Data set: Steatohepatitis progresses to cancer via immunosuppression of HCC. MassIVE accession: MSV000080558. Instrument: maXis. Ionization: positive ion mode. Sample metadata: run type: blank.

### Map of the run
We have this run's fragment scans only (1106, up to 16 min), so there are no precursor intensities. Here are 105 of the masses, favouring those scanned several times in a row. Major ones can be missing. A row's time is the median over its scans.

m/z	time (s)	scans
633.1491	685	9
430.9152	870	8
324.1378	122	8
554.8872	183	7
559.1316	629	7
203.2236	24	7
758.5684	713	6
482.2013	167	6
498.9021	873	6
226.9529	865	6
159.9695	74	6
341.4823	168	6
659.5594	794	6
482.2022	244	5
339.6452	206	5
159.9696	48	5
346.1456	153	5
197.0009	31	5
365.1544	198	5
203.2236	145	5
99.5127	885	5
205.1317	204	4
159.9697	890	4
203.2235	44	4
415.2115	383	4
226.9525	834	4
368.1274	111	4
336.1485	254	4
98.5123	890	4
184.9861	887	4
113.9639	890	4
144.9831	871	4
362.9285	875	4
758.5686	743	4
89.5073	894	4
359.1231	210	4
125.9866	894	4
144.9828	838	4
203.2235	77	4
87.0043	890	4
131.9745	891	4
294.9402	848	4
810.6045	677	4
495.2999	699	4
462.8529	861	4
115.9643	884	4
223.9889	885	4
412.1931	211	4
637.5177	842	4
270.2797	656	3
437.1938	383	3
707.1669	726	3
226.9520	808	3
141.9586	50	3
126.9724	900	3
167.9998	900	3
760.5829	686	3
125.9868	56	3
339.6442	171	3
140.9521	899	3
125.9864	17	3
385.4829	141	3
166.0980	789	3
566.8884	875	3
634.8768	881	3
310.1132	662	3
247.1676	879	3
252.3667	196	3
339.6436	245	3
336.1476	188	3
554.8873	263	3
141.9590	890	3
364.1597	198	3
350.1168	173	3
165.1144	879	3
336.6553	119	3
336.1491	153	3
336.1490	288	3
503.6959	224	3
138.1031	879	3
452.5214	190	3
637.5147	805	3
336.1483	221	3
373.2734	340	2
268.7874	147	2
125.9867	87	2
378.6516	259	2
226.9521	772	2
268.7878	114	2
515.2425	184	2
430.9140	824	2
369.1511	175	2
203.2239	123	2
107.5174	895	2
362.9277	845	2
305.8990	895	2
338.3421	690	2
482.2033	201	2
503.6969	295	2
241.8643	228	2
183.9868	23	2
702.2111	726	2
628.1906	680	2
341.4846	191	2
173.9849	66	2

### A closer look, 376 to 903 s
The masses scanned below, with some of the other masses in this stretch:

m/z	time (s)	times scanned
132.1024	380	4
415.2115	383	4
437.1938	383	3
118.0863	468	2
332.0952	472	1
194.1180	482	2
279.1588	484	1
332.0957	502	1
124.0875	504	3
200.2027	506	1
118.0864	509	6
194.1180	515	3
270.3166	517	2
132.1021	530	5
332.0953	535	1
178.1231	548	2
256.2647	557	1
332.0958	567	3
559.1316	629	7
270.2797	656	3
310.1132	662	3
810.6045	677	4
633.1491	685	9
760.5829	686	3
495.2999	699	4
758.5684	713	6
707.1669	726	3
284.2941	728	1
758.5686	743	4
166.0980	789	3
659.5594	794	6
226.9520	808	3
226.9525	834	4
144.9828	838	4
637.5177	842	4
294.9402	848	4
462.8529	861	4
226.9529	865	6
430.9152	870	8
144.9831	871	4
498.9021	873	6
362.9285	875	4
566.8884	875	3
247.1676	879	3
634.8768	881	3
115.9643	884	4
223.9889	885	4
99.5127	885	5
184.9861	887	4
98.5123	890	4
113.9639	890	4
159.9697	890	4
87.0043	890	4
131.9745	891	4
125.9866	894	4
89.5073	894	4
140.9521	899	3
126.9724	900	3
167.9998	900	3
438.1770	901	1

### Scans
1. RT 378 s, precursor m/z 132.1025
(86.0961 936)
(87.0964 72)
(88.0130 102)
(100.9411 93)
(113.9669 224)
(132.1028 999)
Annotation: [M+H]+ of C6H13NO2; a weak lead is Leucine, CC(C)CC(N)C(=O)O or something close to it. This scan alone may not settle the call. (p = 0.57).
Peak assignments:
  86.0961 = C5H12N+ loss of CH2O2
  132.1028 = C6H14NO2+ precursor

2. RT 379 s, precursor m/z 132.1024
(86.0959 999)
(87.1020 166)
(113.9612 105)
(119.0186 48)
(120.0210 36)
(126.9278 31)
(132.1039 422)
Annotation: [M+H]+ of C6H13NO2; a weak lead is Leucine, CC(C)CC(N)C(=O)O or something close to it. (p = 0.61).
Peak assignments:
  86.0959 = C5H12N+ loss of CH2O2

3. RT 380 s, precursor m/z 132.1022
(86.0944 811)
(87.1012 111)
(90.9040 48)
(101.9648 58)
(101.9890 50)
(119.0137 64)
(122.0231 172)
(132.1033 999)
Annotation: Ion formula C6H14NO2+; adduct and structure open. This scan alone may not settle the call.

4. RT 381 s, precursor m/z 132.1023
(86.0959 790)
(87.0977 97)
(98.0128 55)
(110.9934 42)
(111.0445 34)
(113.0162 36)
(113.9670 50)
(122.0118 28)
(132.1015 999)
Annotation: C6H14NO2+; most likely C6H13NO2 as [M+H]+. No structure assigned. (p = 0.92). Class: Carboxylic acids and derivatives. This scan alone may not settle the call.
Structure candidates for C6H13NO2 [M+H]+, most likely first:
  Leucine, CC(C)CC(N)C(=O)O, p=0.19
  Isoleucine, CCC(C)C(N)C(=O)O, p=0.04
  not listed, p=0.77
Peak assignments:
  86.0959 = C5H12N+ loss of CH2O2
  132.1015 = C6H14NO2+ precursor

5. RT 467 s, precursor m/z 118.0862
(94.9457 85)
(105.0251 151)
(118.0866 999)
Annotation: Ion formula probably C5H12NO2+. This scan alone may not settle the call.

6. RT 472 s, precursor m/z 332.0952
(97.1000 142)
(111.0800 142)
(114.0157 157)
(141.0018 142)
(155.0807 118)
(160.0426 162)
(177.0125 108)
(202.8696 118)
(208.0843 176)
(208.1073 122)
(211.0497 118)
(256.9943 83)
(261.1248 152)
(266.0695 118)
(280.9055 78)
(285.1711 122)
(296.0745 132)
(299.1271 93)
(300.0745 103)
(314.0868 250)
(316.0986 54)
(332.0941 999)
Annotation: Ion formula probably C11H19NNaO9+. Another ion of the same compound would help confirm this.

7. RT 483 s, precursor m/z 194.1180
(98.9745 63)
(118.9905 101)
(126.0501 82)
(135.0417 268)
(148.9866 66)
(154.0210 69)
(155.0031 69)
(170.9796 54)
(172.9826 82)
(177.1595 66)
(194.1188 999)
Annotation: Ion formula probably C11H16NO2+. This scan alone may not settle the call.

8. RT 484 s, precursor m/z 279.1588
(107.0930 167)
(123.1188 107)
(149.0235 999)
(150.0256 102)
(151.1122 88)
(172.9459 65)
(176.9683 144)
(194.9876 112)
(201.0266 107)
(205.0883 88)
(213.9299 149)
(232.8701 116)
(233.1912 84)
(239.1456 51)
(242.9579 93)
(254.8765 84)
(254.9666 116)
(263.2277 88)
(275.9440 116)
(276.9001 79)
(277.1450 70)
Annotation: [M+H]+ of C16H22O4; a weak lead is Dibutyl phthalate, CCCCOC(=O)c1ccccc1C(=O)OCCCC or something close to it.

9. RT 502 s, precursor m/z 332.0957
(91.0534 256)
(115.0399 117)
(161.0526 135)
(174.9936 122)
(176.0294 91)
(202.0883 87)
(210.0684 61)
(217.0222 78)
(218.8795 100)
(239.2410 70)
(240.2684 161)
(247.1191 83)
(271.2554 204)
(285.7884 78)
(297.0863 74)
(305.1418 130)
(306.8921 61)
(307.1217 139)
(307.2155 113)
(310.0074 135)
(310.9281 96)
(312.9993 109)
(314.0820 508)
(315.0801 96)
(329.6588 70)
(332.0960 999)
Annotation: Ion formula probably C11H19NNaO9+. Another ion of the same compound would help confirm this.

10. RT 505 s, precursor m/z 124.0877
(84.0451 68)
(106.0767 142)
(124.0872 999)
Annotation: Ion formula probably C6H10N3+. This scan alone may not settle the call.

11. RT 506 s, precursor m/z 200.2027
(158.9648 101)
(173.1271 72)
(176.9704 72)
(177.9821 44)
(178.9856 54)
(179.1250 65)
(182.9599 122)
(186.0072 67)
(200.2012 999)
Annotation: Ion formula probably C12H26NO+. This scan alone may not settle the call.

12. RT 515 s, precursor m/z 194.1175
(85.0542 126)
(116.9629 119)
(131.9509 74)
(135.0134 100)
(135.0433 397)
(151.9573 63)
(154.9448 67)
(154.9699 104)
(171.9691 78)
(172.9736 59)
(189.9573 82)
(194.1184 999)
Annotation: Ion formula probably C11H16NO2+.

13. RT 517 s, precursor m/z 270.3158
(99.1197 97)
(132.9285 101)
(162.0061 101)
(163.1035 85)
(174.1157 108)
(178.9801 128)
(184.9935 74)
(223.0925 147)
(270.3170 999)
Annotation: Ion formula probably C18H40N+.

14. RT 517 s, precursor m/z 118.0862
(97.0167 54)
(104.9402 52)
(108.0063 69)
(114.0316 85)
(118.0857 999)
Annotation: Ion formula probably C5H12NO2+.

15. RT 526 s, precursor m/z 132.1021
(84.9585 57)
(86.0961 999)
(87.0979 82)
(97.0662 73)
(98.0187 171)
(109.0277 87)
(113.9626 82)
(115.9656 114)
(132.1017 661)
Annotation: [M+H]+ of C6H13NO2; a weak lead is Leucine, CC(C)CC(N)C(=O)O or something close to it. (p = 0.50).
Peak assignments:
  86.0961 = C5H12N+ loss of CH2O2
  97.0662 = C6H9O+ loss of H2O + NH3
  132.1017 = C6H14NO2+ precursor

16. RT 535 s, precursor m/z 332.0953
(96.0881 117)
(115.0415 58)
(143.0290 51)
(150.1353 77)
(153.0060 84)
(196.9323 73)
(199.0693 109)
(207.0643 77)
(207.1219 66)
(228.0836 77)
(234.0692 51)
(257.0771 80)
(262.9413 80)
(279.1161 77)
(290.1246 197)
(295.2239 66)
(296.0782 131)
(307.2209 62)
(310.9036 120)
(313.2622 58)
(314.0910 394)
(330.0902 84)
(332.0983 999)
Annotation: Ion formula C11H19NNaO9+; adduct and structure open. Another ion of the same compound would help confirm this.

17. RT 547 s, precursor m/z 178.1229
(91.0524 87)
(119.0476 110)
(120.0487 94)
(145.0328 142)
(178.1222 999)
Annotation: Ion formula C11H16NO+; adduct and structure open.

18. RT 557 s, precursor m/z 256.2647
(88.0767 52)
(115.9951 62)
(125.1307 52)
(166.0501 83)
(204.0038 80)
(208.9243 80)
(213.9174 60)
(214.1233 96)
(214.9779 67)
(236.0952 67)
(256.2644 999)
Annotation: Ion formula C16H34NO+; adduct and structure open. This scan alone may not settle the call.

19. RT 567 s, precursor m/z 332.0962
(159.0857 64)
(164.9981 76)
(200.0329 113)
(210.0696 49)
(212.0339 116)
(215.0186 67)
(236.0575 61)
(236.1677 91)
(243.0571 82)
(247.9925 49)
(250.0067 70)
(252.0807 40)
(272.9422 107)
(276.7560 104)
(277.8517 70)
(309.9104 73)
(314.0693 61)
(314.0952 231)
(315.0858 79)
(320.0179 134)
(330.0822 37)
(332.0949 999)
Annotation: Ion formula probably C11H19NNaO9+. Another ion of the same compound would help confirm this.

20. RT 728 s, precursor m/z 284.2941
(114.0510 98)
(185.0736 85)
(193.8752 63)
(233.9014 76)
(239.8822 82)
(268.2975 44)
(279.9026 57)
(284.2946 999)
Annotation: Ion formula probably C18H38NO+.

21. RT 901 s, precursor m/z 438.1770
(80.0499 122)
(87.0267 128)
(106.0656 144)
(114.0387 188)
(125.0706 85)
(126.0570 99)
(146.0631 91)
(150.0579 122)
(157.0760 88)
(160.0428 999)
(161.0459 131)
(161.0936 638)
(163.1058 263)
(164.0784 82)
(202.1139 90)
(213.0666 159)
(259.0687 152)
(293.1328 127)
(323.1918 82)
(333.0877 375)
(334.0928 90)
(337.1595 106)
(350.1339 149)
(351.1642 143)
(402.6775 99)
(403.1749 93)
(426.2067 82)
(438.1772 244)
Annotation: Fragments with one fitting formula: 163.1058 C6H15N2O3+, 106.0656 C7H8N+, 80.0499 C5H6N+.

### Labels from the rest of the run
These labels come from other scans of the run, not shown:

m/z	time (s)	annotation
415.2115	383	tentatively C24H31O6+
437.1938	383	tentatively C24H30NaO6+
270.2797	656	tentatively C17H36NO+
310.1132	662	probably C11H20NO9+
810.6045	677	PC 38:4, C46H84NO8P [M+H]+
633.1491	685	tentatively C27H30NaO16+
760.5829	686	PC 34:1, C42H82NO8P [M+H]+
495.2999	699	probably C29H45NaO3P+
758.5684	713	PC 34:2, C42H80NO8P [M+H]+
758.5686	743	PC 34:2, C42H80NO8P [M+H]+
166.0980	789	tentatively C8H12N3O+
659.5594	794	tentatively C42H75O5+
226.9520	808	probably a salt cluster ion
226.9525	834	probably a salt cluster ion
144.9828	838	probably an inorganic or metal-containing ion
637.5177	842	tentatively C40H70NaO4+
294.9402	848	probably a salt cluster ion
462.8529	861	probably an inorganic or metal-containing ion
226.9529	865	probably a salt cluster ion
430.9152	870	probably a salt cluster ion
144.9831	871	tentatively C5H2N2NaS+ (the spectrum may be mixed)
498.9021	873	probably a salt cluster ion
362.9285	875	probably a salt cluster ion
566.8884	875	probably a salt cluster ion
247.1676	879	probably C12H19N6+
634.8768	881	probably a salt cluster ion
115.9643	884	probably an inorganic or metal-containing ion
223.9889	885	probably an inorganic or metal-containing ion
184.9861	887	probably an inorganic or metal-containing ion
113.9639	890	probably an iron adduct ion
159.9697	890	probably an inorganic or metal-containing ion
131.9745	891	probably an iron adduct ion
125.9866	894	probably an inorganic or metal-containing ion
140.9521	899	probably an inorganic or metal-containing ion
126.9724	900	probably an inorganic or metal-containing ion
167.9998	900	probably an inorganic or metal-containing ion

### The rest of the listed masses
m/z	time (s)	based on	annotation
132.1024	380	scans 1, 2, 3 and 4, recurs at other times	tentatively Leucine or an isomer, C6H13NO2 [M+H]+ (perhaps background, or a peak's tail)
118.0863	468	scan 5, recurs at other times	tentatively C5H12NO2+ (perhaps background, or a peak's tail)
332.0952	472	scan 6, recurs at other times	tentatively C11H19NNaO9+ (perhaps background, or a peak's tail)
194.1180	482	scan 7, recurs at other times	tentatively C11H16NO2+ (perhaps background, or a peak's tail)
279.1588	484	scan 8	tentatively Dibutyl phthalate or an isomer, C16H22O4 [M+H]+, usually a lab contaminant
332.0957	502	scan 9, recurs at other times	tentatively C11H19NNaO9+ (perhaps background, or a peak's tail)
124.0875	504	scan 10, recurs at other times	tentatively C6H10N3+ (perhaps background, or a peak's tail)
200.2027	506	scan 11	tentatively C12H26NO+
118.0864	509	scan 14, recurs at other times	tentatively C5H12NO2+ (perhaps background, or a peak's tail)
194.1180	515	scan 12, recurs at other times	tentatively C11H16NO2+ (perhaps background, or a peak's tail)
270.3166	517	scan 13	tentatively C18H40N+
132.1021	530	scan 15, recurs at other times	tentatively Leucine or an isomer, C6H13NO2 [M+H]+ (perhaps background, or a peak's tail)
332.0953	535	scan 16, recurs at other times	probably C11H19NNaO9+ (perhaps background, or a peak's tail)
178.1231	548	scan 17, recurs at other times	probably C11H16NO+ (perhaps background, or a peak's tail)
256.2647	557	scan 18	probably C16H34NO+
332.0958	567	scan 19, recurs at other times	tentatively C11H19NNaO9+ (perhaps background, or a peak's tail)
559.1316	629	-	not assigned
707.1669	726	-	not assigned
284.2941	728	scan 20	tentatively C18H38NO+
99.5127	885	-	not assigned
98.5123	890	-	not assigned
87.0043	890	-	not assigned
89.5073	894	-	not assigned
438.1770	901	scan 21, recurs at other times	not assigned (perhaps background, or a peak's tail)